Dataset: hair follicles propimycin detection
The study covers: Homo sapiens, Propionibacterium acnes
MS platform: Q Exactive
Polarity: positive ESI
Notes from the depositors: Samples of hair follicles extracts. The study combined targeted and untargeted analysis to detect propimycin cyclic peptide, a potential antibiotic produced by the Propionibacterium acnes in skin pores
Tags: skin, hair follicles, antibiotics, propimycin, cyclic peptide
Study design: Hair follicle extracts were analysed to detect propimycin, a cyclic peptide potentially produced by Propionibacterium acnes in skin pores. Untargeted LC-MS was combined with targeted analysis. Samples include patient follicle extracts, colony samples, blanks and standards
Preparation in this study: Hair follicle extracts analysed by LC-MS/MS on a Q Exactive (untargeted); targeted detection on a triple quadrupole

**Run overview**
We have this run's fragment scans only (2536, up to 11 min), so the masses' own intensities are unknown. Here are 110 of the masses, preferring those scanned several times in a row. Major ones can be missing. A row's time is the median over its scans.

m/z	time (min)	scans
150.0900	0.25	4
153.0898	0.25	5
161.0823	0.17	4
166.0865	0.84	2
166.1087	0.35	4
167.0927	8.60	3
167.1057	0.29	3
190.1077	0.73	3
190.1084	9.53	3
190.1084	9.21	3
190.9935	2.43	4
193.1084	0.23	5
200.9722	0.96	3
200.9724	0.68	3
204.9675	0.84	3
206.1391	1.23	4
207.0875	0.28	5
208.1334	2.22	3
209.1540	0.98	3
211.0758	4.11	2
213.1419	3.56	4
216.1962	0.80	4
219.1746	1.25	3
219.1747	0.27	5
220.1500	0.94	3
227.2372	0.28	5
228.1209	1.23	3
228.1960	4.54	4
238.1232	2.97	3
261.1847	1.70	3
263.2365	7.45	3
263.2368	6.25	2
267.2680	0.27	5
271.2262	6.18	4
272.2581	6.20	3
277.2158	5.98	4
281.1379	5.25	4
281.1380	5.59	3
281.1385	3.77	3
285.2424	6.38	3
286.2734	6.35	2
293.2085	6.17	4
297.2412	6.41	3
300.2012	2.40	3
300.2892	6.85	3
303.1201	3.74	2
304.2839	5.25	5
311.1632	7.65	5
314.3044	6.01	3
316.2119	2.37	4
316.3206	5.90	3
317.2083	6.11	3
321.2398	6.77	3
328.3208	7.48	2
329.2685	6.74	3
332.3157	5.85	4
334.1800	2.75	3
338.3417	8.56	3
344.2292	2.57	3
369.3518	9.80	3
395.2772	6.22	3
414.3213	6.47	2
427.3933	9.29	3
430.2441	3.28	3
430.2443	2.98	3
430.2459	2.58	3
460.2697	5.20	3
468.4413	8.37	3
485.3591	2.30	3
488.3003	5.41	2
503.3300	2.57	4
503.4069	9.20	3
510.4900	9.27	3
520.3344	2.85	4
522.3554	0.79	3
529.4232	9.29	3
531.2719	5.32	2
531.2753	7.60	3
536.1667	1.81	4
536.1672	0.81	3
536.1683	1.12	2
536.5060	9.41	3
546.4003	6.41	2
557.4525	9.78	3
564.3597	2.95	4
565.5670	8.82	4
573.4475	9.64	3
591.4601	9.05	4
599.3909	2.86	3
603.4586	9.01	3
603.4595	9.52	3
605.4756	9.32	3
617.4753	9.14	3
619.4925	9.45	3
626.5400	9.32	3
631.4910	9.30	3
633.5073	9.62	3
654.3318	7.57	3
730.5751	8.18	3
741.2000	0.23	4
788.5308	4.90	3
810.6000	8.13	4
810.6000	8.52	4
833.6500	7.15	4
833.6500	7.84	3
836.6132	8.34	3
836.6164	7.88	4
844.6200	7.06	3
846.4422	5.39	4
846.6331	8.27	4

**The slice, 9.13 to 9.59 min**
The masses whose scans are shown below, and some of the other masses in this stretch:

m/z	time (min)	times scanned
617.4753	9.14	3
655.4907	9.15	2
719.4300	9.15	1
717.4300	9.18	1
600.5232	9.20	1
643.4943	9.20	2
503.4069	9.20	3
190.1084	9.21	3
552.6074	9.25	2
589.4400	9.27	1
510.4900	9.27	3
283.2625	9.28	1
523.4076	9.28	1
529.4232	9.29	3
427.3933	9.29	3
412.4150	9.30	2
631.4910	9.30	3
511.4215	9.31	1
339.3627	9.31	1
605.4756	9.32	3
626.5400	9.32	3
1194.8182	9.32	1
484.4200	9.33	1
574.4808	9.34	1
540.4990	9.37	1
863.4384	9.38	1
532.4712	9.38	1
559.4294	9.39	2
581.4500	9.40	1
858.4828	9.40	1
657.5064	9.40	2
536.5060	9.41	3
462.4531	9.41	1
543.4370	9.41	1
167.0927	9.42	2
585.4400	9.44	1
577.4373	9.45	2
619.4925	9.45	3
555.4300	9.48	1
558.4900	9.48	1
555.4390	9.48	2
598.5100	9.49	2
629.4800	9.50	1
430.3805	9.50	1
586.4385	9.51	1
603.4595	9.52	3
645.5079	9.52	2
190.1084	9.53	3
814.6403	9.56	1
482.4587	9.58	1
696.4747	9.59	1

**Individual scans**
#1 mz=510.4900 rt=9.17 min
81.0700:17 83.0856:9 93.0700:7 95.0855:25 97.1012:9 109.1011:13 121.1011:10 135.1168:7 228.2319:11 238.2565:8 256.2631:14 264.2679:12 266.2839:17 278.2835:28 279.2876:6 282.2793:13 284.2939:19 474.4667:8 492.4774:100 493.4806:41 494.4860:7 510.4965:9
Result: Ion C32H64NO3+, likely [M+H]+ of C32H63NO3; structure open.
Peaks:
- 492.4774: C32H62NO2+ (loss of H2O)
- 474.4667: C32H60NO+ (loss of 2 H2O)
- 284.2939: C18H38NO+
- 282.2793: C18H36NO+
- 278.2835: C19H36N+
- 266.2839: C18H36N+
- 264.2679: C18H34N+
- 256.2631: C16H34NO+
- 228.2319: C14H30NO+
- 135.1168: C10H15+
- 109.1011: C8H13+
- 97.1012: C7H13+
- 95.0855: C7H11+
- 93.0700: C7H9+
- 83.0856: C6H11+
- 81.0700: C6H9+

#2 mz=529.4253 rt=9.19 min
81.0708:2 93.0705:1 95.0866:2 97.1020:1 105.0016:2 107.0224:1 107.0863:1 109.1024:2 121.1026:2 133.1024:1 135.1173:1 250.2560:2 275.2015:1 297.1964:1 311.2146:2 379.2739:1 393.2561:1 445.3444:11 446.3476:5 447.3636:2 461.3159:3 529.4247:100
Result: Tentative composition C32H58NaO4+. This ion alone may not settle the call.

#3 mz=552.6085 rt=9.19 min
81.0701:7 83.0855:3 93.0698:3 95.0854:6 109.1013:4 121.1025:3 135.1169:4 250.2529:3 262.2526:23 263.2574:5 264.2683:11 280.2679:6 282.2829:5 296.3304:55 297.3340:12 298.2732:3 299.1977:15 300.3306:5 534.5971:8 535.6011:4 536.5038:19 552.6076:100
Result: Tentative composition C37H78NO+.

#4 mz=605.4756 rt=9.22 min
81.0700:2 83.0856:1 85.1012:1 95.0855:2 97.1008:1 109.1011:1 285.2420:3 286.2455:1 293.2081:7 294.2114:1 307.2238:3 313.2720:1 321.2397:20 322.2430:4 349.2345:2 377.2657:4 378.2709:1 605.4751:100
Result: Tentative composition C35H66NaO6+.
Peaks:
- 605.4751: precursor
- 377.2657: C21H38NaO4+
- 349.2345: C19H34NaO4+
- 321.2397: C18H34NaO3+
- 313.2720: C19H37O3+
- 307.2238: C17H32NaO3+
- 293.2081: C16H30NaO3+
- 285.2420: C17H33O3+
- 109.1011: C8H13+
- 95.0855: C7H11+
- 85.1012: C6H13+
- 81.0700: C6H9+

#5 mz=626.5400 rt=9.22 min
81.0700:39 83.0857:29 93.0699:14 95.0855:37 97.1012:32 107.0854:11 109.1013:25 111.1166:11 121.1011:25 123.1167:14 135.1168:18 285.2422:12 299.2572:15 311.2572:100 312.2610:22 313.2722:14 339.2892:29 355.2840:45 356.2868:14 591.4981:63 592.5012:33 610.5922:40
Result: Tentative composition C37H72NO6+.
Peaks:
- 591.4981: C37H67O5+ (loss of H2O + NH3)
- 355.2840: C21H39O4+
- 339.2892: C21H39O3+
- 313.2722: C19H37O3+
- 311.2572: C19H35O3+
- 299.2572: C18H35O3+
- 285.2422: C17H33O3+
- 135.1168: C10H15+
- 111.1166: C8H15+
- 109.1013: C8H13+
- 107.0854: C8H11+
- 97.1012: C7H13+
- 95.0855: C7H11+
- 93.0699: C7H9+
- 83.0857: C6H11+
- 81.0700: C6H9+

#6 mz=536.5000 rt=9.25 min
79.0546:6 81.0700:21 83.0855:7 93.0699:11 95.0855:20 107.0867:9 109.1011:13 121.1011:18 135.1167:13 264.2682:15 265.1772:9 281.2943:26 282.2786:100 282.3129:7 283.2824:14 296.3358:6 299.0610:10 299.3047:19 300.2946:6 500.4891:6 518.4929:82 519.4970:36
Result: Tentative composition C34H66NO3+. A better scan would help confirm this.
Peaks:
- 518.4929: C34H64NO2+ (loss of H2O)
- 282.2786: C18H36NO+
- 264.2682: C18H34N+
- 135.1167: C10H15+
- 109.1011: C8H13+
- 95.0855: C7H11+
- 93.0699: C7H9+
- 83.0855: C6H11+
- 81.0700: C6H9+
- 79.0546: C6H7+

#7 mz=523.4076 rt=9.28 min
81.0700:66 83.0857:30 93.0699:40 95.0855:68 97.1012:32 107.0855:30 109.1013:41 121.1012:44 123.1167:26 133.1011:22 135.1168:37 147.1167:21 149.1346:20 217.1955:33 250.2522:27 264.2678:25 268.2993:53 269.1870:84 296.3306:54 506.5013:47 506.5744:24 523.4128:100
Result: Small ions: 147.1167 C11H15+, 135.1168 C10H15+, 133.1011 C10H13+, 109.1013 C8H13+, 107.0855 C8H11+, 97.1012 C7H13+, 95.0855 C7H11+, 93.0699 C7H9+, 83.0857 C6H11+, 81.0700 C6H9+. Formula: undetermined. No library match.

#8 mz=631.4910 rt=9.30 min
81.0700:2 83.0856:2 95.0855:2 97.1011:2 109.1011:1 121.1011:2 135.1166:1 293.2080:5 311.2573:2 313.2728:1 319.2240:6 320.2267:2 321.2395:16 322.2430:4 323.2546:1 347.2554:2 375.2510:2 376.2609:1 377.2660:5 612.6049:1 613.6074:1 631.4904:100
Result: Tentative composition C37H68NaO6+.
Peaks:
- 631.4904: precursor
- 377.2660: C21H38NaO4+
- 375.2510: C21H36NaO4+
- 347.2554: C20H36NaO3+
- 323.2546: C18H36NaO3+
- 321.2395: C18H34NaO3+
- 319.2240: C18H32NaO3+
- 313.2728: C19H37O3+
- 293.2080: C16H30NaO3+
- 135.1166: C10H15+
- 109.1011: C8H13+
- 97.1011: C7H13+
- 95.0855: C7H11+
- 83.0856: C6H11+
- 81.0700: C6H9+

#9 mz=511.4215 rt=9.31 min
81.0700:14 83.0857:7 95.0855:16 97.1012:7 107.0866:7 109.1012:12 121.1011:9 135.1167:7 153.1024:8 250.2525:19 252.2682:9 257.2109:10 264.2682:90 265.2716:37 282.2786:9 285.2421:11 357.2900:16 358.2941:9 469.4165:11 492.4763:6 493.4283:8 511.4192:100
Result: Small ions: 135.1167 C10H15+, 109.1012 C8H13+, 107.0866 C8H11+, 97.1012 C7H13+, 95.0855 C7H11+, 83.0857 C6H11+, 81.0700 C6H9+. Formula: undetermined. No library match.

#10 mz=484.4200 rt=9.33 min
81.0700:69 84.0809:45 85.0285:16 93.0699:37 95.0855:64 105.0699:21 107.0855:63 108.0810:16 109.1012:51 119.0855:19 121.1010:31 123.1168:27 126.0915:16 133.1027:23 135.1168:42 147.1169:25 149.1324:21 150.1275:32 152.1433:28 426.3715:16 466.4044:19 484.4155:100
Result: Small ions: 152.1433 C10H18N+, 150.1275 C10H16N+, 149.1324 C11H17+, 147.1169 C11H15+, 135.1168 C10H15+, 119.0855 C9H11+, 109.1012 C8H13+, 108.0810 C7H10N+, 107.0855 C8H11+, 105.0699 C8H9+, 95.0855 C7H11+, 93.0699 C7H9+, 85.0285 C4H5O2+, 84.0809 C5H10N+, 81.0700 C6H9+. Possible markers: 84.0809 (lysine or pipecolate immonium). Formula: undetermined. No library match.

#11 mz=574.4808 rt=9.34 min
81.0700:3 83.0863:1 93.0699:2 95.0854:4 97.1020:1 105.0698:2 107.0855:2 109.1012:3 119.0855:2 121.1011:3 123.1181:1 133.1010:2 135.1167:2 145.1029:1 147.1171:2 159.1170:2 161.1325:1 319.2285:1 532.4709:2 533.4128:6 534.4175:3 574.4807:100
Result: Precursor loses C2H2O to 532.4709. Small ions: 161.1325 C12H17+, 159.1170 C12H15+, 147.1171 C11H15+, 135.1167 C10H15+, 133.1010 C10H13+, 119.0855 C9H11+, 109.1012 C8H13+, 107.0855 C8H11+, 105.0698 C8H9+, 97.1020 C7H13+, 95.0854 C7H11+, 93.0699 C7H9+, 83.0863 C6H11+, 81.0700 C6H9+. Formula: undetermined. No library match.

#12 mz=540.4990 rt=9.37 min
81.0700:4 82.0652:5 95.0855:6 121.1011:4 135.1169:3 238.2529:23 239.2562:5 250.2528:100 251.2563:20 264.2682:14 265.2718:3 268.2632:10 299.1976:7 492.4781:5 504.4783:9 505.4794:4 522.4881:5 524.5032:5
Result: The ion is C33H66NO4+.
Peaks:
- 522.4881: C33H64NO3+ (loss of H2O)
- 504.4783: C33H62NO2+ (loss of 2 H2O)
- 492.4781: C32H62NO2+ (loss of CH4O2)
- 268.2632: C17H34NO+
- 264.2682: C18H34N+
- 250.2528: C17H32N+
- 238.2529: C16H32N+
- 95.0855: C7H11+
- 82.0652: C5H8N+

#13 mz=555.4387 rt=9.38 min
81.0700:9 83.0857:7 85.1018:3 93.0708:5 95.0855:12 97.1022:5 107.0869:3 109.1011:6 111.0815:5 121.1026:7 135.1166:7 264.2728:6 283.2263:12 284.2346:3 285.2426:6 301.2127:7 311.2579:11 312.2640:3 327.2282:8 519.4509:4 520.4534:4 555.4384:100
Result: Small ions: 135.1166 C10H15+, 111.0815 C7H11O+, 109.1011 C8H13+, 97.1022 C7H13+, 95.0855 C7H11+, 93.0708 C7H9+, 85.1018 C6H13+, 83.0857 C6H11+, 81.0700 C6H9+. Formula: undetermined. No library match.

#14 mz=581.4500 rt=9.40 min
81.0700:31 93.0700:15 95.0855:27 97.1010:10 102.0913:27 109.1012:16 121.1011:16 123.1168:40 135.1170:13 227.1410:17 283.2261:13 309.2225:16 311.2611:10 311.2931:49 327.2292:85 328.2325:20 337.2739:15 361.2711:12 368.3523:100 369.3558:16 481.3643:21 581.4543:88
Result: Small ions: 135.1170 C10H15+, 109.1012 C8H13+, 97.1010 C7H13+, 95.0855 C7H11+, 93.0700 C7H9+, 81.0700 C6H9+. Formula: undetermined. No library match.

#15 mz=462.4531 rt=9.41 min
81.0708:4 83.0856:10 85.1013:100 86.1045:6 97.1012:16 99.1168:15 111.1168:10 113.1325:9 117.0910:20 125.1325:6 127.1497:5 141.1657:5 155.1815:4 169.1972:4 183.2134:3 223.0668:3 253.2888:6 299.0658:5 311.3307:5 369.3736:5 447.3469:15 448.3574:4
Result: Small ions: 125.1325 C9H17+, 113.1325 C8H17+, 111.1168 C8H15+, 99.1168 C7H15+, 97.1012 C7H13+, 85.1013 C6H13+, 83.0856 C6H11+. Formula: undetermined. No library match.

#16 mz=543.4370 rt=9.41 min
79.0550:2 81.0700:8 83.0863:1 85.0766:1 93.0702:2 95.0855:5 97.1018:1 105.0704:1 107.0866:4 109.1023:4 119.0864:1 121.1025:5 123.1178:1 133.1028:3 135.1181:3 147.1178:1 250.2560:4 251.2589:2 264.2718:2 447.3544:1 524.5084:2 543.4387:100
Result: Small ions: 147.1178 C11H15+, 119.0864 C9H11+, 109.1023 C8H13+, 107.0866 C8H11+, 105.0704 C8H9+, 97.1018 C7H13+, 95.0855 C7H11+, 93.0702 C7H9+, 85.0766 C4H9N2+, 83.0863 C6H11+, 81.0700 C6H9+, 79.0550 C6H7+. Formula: undetermined. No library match.

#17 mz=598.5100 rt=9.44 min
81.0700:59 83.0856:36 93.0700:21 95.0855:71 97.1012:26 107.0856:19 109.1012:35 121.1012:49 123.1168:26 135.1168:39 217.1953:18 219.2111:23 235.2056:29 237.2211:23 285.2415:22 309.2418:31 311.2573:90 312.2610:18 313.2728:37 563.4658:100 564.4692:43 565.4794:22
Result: Small ions: 135.1168 C10H15+, 109.1012 C8H13+, 107.0856 C8H11+, 97.1012 C7H13+, 95.0855 C7H11+, 93.0700 C7H9+, 83.0856 C6H11+, 81.0700 C6H9+. Formula: undetermined. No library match.

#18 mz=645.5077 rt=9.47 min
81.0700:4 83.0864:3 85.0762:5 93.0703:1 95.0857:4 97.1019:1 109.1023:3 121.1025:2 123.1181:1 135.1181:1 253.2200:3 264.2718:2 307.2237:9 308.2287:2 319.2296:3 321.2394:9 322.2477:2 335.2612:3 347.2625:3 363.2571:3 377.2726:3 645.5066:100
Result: Tentative composition C38H70NaO6+.

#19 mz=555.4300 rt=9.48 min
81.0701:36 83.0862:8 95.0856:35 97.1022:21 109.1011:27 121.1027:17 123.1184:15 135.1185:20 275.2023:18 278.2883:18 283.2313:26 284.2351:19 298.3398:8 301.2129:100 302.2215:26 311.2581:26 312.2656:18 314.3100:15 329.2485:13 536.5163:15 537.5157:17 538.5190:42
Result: Small ions: 109.1011 C8H13+, 97.1022 C7H13+, 95.0856 C7H11+, 83.0862 C6H11+, 81.0701 C6H9+. Formula: undetermined. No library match.

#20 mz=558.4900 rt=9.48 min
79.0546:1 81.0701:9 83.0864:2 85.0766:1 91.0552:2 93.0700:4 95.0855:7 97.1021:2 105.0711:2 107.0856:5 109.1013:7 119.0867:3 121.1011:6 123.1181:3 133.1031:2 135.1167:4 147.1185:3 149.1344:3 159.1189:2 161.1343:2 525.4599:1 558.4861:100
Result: Probably Cer 34:2;O2, C34H65NO3, as [M+Na]+. This ion alone may not settle the call.
Peaks:
- 558.4861: precursor
- 135.1167: C10H15+
- 109.1013: C8H13+
- 107.0856: C8H11+
- 97.1021: C7H13+
- 95.0855: C7H11+
- 93.0700: C7H9+
- 91.0552: C7H7+
- 83.0864: C6H11+
- 81.0701: C6H9+
- 79.0546: C6H7+

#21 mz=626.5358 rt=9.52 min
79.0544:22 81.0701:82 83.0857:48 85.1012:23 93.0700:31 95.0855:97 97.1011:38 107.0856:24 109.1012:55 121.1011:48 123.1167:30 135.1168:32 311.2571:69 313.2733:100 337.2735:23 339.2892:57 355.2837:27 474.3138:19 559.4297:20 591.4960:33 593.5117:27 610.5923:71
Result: Tentative composition C37H72NO6+.
Peaks:
- 591.4960: C37H67O5+ (loss of H2O + NH3)
- 355.2837: C21H39O4+
- 339.2892: C21H39O3+
- 337.2735: C21H37O3+
- 313.2733: C19H37O3+
- 311.2571: C19H35O3+
- 135.1168: C10H15+
- 109.1012: C8H13+
- 107.0856: C8H11+
- 97.1011: C7H13+
- 95.0855: C7H11+
- 93.0700: C7H9+
- 85.1012: C6H13+
- 83.0857: C6H11+
- 81.0701: C6H9+
- 79.0544: C6H7+

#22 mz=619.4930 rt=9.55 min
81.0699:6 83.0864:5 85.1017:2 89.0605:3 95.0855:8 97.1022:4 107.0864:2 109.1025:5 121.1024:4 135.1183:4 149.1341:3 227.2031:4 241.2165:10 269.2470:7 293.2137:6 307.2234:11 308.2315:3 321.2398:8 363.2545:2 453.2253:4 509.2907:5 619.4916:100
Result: Tentative composition C36H68NaO6+.
Peaks:
- 619.4916: precursor
- 321.2398: C18H34NaO3+
- 307.2234: C17H32NaO3+
- 269.2470: C17H33O2+
- 241.2165: C15H29O2+
- 107.0864: C8H11+
- 97.1022: C7H13+
- 95.0855: C7H11+
- 85.1017: C6H13+
- 83.0864: C6H11+
- 81.0699: C6H9+

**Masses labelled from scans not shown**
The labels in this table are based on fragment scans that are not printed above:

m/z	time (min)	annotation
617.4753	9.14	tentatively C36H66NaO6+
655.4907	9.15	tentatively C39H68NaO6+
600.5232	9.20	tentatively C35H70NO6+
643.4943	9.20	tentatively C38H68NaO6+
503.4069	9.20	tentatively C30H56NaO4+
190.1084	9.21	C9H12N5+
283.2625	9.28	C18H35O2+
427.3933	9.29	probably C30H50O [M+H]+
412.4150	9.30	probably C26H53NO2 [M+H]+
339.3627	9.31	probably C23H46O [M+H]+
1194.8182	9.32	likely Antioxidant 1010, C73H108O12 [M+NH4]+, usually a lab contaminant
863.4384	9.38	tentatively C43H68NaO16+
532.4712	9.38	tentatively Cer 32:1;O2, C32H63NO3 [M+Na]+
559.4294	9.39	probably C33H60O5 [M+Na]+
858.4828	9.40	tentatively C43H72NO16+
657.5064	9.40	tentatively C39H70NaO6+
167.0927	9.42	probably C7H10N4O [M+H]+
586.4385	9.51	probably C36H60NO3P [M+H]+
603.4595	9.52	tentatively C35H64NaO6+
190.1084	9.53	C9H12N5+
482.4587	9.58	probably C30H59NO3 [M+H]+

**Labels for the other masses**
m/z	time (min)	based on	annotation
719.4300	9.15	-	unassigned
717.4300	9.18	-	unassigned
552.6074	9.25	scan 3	tentatively C37H78NO+
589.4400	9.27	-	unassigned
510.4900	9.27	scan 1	probably C32H63NO3 [M+H]+
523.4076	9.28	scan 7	unassigned
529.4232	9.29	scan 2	tentatively C32H58NaO4+
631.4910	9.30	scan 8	tentatively C37H68NaO6+
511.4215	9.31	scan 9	unassigned
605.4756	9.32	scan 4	tentatively C35H66NaO6+
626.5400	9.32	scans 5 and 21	tentatively C37H72NO6+
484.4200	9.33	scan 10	unassigned
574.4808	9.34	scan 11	unassigned
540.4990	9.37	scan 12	C33H66NO4+
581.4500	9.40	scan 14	unassigned
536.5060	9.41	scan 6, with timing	probably [M+H]+ of the molecule that gives 558.4900 (likely Cer 34:2;O2)
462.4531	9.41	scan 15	unassigned
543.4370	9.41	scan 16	unassigned
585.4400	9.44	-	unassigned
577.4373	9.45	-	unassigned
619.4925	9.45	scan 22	tentatively C36H68NaO6+
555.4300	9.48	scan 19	unassigned
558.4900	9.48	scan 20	likely Cer 34:2;O2, C34H65NO3 [M+Na]+
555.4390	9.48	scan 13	unassigned
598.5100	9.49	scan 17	unassigned
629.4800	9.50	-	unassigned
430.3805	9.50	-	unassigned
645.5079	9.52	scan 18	tentatively C38H70NaO6+
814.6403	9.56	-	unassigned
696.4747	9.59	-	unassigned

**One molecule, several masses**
- At 9.48 min, 2 masses probably come from one molecule, likely Cer 34:2;O2 (C34H65NO3): 558.4900 [M+Na]+ and 536.5060 [M+H]+.